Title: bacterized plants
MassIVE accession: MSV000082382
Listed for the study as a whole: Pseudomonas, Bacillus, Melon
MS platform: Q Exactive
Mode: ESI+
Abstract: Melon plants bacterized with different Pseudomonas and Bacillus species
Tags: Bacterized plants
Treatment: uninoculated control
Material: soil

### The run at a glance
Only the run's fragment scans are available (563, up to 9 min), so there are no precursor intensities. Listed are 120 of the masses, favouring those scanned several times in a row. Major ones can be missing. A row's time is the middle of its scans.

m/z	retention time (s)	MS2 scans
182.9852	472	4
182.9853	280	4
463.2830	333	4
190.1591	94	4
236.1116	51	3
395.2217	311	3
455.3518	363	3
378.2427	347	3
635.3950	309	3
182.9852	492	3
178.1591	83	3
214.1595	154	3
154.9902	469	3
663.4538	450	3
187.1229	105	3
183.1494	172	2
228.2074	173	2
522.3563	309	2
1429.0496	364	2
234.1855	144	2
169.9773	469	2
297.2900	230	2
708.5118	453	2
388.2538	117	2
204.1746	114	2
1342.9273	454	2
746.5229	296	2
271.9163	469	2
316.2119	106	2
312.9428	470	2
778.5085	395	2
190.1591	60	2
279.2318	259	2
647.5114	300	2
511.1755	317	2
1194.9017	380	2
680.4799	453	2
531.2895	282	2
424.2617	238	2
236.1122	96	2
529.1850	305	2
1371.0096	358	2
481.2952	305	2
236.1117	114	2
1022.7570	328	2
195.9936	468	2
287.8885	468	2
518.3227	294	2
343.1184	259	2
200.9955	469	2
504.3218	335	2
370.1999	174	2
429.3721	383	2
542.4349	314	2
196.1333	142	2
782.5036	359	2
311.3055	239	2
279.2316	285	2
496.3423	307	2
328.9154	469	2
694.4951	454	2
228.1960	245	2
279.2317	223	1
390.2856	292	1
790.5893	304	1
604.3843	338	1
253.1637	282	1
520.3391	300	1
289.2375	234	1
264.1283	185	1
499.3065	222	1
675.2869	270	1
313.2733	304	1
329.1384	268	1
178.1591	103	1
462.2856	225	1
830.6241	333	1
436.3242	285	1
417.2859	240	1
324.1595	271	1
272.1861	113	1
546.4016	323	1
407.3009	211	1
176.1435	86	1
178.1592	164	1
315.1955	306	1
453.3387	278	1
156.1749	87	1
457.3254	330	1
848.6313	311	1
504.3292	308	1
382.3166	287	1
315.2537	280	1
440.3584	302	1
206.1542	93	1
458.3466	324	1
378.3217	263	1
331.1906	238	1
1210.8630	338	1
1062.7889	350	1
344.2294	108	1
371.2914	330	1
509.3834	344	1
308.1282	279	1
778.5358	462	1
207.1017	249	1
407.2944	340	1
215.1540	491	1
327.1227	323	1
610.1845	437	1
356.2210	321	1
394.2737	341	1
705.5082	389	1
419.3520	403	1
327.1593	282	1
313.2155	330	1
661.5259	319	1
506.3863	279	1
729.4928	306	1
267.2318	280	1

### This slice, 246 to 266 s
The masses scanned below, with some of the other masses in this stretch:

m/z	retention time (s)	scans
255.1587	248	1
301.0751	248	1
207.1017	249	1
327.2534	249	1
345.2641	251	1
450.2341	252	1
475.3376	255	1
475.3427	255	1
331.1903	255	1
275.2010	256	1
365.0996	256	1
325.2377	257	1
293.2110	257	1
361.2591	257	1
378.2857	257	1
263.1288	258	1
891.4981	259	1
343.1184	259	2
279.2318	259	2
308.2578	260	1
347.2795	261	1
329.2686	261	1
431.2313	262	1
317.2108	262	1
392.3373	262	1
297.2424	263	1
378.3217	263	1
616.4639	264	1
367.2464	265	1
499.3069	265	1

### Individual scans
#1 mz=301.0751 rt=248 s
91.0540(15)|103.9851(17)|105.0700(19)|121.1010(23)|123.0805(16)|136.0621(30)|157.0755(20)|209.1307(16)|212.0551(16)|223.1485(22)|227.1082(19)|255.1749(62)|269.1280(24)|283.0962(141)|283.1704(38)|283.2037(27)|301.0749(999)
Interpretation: Fragments with one fitting formula: 157.0755 C10H9N2+, 121.1010 C9H13+, 105.0700 C8H9+, 91.0540 C7H7+.

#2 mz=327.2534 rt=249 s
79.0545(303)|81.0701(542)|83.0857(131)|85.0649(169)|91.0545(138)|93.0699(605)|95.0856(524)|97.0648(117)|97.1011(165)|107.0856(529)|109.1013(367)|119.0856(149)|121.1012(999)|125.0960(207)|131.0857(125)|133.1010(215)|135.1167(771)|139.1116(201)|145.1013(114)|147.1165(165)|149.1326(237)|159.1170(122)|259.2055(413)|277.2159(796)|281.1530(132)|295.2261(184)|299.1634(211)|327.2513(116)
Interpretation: Fragments: 277.2159 C18H29O2+, 121.1012 C9H13+. The ion is C19H35O4+. Confidence 1.00.

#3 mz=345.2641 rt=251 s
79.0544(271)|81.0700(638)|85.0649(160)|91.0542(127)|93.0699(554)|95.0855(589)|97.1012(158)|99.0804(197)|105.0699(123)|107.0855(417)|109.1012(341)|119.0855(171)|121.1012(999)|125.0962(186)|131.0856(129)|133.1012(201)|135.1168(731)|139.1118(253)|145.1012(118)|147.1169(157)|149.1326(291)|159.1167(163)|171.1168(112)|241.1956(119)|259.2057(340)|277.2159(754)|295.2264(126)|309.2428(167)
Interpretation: Losses from the precursor: 2 H2O to 309.2428. Fragment formulas: 277.2159 C18H29O2+, 135.1168 C10H15+, 121.1012 C9H13+. A weak lead: FA 18:1;O3 methyl ester, C19H36O5, [M+H]+. Confidence 0.53.

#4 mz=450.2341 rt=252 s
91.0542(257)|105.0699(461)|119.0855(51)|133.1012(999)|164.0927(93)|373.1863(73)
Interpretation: C20H36NO10+; most likely C20H32O10 as [M+NH4]+. No structure assigned. This scan alone may not settle the call. Confidence 0.78.

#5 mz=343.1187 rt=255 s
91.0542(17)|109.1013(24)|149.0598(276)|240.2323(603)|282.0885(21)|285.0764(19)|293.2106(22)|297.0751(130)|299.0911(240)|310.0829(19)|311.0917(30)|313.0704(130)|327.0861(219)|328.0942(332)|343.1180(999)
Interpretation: C19H19O6+; most likely C19H18O6 as [M+H]+. No structure assigned. Confidence 0.99. Class: Flavonoids.

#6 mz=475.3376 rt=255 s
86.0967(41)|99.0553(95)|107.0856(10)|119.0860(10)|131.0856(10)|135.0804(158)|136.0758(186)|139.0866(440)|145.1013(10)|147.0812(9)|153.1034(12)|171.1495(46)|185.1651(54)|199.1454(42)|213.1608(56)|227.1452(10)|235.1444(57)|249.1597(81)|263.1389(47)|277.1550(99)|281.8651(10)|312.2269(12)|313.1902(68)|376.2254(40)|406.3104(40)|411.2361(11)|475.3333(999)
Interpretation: Fragments with one fitting formula: 171.1495 C9H19N2O+, 99.0553 C4H7N2O+, 86.0967 C5H12N+.

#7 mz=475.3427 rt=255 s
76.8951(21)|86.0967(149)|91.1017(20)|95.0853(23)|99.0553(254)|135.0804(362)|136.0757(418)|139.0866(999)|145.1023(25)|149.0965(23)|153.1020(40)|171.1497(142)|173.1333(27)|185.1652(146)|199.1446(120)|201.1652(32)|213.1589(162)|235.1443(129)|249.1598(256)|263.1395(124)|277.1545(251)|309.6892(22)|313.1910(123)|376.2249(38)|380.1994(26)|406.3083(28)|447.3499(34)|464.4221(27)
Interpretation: Fragments with one fitting formula: 171.1497 C9H19N2O+, 99.0553 C4H7N2O+, 86.0967 C5H12N+.

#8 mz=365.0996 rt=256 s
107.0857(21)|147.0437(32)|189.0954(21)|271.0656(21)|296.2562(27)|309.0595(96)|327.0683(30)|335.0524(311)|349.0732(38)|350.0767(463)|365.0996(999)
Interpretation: Appears at about the same time as scan 5, and the two masses fit one molecule, C19H18O6, as [M+H]+ there and [M+Na]+ here. Fragment formulas: 335.0524 C17H12NaO6+, 147.0437 C9H7O2+, 107.0857 C8H11+. [M+Na]+ of C19H18O6; a weak lead is 6-Demethoxytangeretin, COc1ccc(-c2cc(=O)c3c(OC)cc(OC)c(OC)c3o2)cc1 or something close to it. Confidence 0.59. Class: Flavonoids.

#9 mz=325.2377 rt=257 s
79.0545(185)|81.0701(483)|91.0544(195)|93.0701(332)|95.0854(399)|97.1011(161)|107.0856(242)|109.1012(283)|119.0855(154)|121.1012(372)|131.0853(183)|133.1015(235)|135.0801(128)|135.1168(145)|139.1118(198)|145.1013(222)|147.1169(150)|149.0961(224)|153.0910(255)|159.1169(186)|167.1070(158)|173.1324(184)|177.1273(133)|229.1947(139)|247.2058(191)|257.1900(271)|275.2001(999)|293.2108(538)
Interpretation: Assigned ions: 293.2108 C18H29O3+, 275.2001 C18H27O2+, 95.0854 C7H11+, 81.0701 C6H9+. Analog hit: FA 18:2;O3 | [M+H-H2O]+ | delta +14.0157 | +CH2. That gives C19H33O4+. Treat the relationship as a lead only.

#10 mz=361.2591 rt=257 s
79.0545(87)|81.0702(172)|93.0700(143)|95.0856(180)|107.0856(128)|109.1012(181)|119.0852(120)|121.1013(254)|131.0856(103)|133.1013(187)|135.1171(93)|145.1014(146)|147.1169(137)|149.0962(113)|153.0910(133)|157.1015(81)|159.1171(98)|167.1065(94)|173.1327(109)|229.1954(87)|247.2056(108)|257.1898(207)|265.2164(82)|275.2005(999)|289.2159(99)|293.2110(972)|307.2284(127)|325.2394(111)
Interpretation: Assigned ions: 293.2110 C18H29O3+, 275.2005 C18H27O2+. C19H37O6+; most likely C19H36O6 as [M+H]+. No structure assigned. Confidence 0.95. Class: Fatty Acyls.

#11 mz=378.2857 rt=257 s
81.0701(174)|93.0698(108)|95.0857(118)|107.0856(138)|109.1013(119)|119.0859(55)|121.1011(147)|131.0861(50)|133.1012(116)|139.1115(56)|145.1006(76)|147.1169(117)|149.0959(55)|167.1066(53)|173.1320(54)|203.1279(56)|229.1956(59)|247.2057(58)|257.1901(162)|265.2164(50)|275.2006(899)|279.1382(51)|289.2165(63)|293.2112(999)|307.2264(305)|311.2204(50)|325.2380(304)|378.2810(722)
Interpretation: Elutes with scan 10, and together they fit one molecule, C19H36O6, as [M+H]+ there and [M+NH4]+ here. Going by this scan only: Tentative formulas, best first: C19H40NO6+ 0.73. If C19H40NO6+: assigned ions: 307.2264 C19H31O3+, 293.2112 C18H29O3+, 275.2006 C18H27O2+.

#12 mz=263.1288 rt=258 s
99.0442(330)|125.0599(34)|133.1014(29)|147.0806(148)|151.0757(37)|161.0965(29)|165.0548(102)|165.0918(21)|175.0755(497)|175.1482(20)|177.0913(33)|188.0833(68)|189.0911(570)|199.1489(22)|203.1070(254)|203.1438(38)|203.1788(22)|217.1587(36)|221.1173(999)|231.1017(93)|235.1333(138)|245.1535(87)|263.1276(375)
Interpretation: Peaks explained: 221.1173 C13H17O3+, 189.0911 C12H13O2+, 175.0755 C11H11O2+, 99.0442 C5H7O2+. The ion is C15H19O4+. Confidence 1.00.

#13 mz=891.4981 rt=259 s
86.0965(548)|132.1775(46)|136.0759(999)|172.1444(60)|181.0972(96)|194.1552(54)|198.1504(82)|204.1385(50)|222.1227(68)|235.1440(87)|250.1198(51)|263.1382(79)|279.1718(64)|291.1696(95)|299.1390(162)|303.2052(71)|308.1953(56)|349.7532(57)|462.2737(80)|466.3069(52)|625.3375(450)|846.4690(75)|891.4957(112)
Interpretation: Assigned ions: 299.1390 C17H19N2O3+, 181.0972 C9H13N2O2+, 136.0759 C8H10NO+, 86.0965 C5H12N+. Best ion formula, uncertain: C46H67N8O10+. Confidence 0.69.

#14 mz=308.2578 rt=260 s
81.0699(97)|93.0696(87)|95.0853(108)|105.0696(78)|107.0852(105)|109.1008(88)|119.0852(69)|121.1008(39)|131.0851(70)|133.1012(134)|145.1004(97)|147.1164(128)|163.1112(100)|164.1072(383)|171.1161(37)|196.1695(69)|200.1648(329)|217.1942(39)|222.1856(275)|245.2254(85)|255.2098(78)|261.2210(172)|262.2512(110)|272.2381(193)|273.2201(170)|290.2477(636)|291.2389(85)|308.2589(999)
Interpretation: C19H34NO2+; most likely C19H33NO2 as [M+H]+. No structure assigned. Confidence 0.82.

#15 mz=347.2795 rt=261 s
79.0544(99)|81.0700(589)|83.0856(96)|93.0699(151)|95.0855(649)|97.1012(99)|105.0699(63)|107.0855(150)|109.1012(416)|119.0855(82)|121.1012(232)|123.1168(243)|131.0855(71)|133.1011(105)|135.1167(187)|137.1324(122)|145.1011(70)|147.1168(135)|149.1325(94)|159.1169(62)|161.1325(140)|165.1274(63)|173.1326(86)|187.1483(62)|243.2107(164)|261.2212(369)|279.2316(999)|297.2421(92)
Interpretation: Peaks explained: 279.2316 C18H31O2+, 261.2212 C18H29O+, 123.1168 C9H15+, 109.1012 C8H13+, 95.0855 C7H11+, 81.0700 C6H9+. C19H39O5+; most likely C19H38O5 as [M+H]+. No structure assigned. Confidence 1.00.
Structure candidates for C19H38O5 [M+H]+, most likely first:
4% methyl 9,10,18-trihydroxyoctadecanoate, COC(=O)CCCCCCCC(O)C(O)CCCCCCCCO
4% 9,18-dihydroxy-10-methoxyoctadecanoic acid, COC(CCCCCCCCO)C(O)CCCCCCCC(=O)O
4% 10,18-dihydroxy-9-methoxyoctadecanoic acid, COC(CCCCCCCC(=O)O)C(O)CCCCCCCCO
88% other

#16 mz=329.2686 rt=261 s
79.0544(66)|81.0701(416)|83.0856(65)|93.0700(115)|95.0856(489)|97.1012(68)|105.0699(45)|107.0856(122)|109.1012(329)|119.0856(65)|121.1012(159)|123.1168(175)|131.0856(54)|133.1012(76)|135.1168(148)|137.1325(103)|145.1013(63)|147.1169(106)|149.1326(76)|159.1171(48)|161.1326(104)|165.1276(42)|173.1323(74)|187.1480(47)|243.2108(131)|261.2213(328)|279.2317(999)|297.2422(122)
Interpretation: Comes out with scan 15, and the two masses fit one molecule, C19H38O5, as [M+H]+ there and [M+H-H2O]+ here. Without that clue: Losses from the precursor: CH4O to 297.2422. Assigned ions: 279.2317 C18H31O2+, 261.2213 C18H29O+, 123.1168 C9H15+, 109.1012 C8H13+, 95.0856 C7H11+, 81.0701 C6H9+. A weak lead: FA 18:1;O2 methyl ester, C19H36O4, [M+H]+. Confidence 0.68.

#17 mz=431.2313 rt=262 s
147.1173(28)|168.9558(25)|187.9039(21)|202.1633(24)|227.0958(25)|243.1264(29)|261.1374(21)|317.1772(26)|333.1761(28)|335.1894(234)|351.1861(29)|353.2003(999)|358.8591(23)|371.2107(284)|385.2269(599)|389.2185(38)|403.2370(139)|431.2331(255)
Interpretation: Losses from the precursor: CO to 403.2370, CH2O2 to 385.2269, C2H4O2 to 371.2107. Tentative formulas, best first: C27H31N2O3+ 0.25; C20H36N2O6P+ 0.15.

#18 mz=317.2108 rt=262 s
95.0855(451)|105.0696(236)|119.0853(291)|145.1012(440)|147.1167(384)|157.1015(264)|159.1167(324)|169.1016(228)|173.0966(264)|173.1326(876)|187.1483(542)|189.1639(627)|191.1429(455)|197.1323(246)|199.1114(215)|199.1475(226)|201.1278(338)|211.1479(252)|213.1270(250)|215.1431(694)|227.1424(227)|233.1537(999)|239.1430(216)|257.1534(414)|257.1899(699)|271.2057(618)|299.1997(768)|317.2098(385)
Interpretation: Assigned ions: 233.1537 C15H21O2+, 173.1326 C13H17+. The ion is C20H29O3+. Confidence 1.00.

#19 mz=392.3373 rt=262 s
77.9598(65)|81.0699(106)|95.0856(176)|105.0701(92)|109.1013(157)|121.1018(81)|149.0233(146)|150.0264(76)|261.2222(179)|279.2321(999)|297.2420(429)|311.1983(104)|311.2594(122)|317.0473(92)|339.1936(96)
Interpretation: Peaks explained: 297.2420 C18H33O3+, 279.2321 C18H31O2+, 261.2222 C18H29O+, 95.0856 C7H11+. C21H46NO5+; most likely C21H42O5 as [M+NH4]+. No structure assigned. Confidence 0.84.

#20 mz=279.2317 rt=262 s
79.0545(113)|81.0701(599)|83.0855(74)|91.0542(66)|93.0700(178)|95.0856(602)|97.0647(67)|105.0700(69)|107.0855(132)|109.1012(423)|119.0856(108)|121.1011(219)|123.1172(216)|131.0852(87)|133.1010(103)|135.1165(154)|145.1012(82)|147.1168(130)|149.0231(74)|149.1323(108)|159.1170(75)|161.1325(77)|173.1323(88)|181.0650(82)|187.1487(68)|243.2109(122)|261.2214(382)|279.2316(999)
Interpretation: C18H30O2, [M+H]+: FA 18:3 or an isomer (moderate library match).

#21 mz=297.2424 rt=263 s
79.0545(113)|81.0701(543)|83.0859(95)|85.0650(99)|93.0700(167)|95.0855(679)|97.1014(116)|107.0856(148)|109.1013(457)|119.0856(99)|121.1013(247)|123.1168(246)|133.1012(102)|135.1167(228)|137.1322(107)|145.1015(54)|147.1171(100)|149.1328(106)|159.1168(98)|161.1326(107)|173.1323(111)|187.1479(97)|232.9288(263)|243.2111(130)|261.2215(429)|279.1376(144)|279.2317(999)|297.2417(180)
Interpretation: Fragments: 279.2317 C18H31O2+, 109.1013 C8H13+, 95.0855 C7H11+, 81.0701 C6H9+. The ion is C18H33O3+. Confidence 1.00.

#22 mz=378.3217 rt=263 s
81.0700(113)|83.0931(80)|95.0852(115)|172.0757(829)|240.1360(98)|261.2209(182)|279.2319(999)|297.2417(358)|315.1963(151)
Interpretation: Assigned ions: 297.2417 C18H33O3+, 279.2319 C18H31O2+. C20H44NO5+; most likely C20H40O5 as [M+NH4]+. No structure assigned. Confidence 0.94. Class: Fatty Acyls.

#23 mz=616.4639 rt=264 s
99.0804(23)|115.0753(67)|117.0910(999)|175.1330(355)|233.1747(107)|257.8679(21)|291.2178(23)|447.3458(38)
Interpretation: Assigned ions: 233.1747 C12H25O4+, 175.1330 C9H19O3+, 117.0910 C6H13O2+, 115.0753 C6H11O2+. PPG (10), CC(O)COC(C)COC(C)COC(C)COC(C)COC(C)COC(C)COC(C)COC(C)COC(C)CO or a close isomer (C30H62O11, [M+NH4]+). Confidence 0.94. Class: Organooxygen compounds.
Structure candidates for C30H62O11 [M+NH4]+, most likely first:
48% PPG (10), CC(O)COC(C)COC(C)COC(C)COC(C)COC(C)COC(C)COC(C)COC(C)COC(C)CO
10% CC(O)COC(C)COC(C)COC(C)COC(C)COCC(C)OCC(C)OCC(C)OCC(C)OCC(C)O
42% other

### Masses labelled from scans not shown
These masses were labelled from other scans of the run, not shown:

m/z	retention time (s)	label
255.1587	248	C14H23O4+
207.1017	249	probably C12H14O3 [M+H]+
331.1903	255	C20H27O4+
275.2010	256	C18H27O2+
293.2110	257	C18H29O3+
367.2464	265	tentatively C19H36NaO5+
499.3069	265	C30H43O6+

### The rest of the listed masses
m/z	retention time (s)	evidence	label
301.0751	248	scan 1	unknown
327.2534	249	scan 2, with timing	probably [M+H-H2O]+ of the molecule that gives 345.2641 (tentatively FA 18:1;O3 methyl ester)
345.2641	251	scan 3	tentatively FA 18:1;O3 methyl ester, C19H36O5 [M+H]+
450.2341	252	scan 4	probably C20H32O10 [M+NH4]+
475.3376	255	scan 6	unknown
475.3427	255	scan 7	unknown
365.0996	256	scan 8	tentatively 6-Demethoxytangeretin or an isomer, C19H18O6 [M+Na]+
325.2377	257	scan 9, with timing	probably [M+H-2H2O]+ of the molecule that gives 361.2591 (C19H36O6)
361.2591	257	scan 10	probably C19H36O6 [M+H]+
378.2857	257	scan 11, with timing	probably [M+NH4]+ of the molecule that gives 361.2591 (C19H36O6)
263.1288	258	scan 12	C15H19O4+
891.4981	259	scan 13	tentatively C46H67N8O10+
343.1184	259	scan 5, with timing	probably [M+H]+ of the molecule that gives 365.0996 (tentatively 6-Demethoxytangeretin or an isomer)
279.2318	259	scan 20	tentatively FA 18:3 or an isomer, C18H30O2 [M+H]+
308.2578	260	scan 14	probably C19H33NO2 [M+H]+
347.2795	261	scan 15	probably C19H38O5 [M+H]+
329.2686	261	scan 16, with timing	tentatively FA 18:1;O2 methyl ester, C19H36O4 [M+H]+, though it may just be [M+H-H2O]+ of the molecule that gives 347.2795 (C19H38O5)
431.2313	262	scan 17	unknown
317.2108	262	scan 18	C20H29O3+
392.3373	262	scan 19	probably C21H42O5 [M+NH4]+
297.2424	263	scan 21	C18H33O3+
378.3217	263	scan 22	probably C20H40O5 [M+NH4]+
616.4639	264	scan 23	PPG (10) or an isomer, C30H62O11 [M+NH4]+, usually a lab contaminant

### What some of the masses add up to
- At 251 s, 2 masses probably come from one molecule, tentatively FA 18:1;O3 methyl ester (C19H36O5): 345.2641 [M+H]+ and 327.2534 [M+H-H2O]+.
- At 256 s, 2 masses probably come from one molecule, tentatively 6-Demethoxytangeretin or an isomer (C19H18O6): 365.0996 [M+Na]+ and 343.1184 [M+H]+.
- At 257 s, 3 masses probably come from one molecule, C19H36O6: 361.2591 [M+H]+, 378.2857 [M+NH4]+ and 325.2377 [M+H-2H2O]+.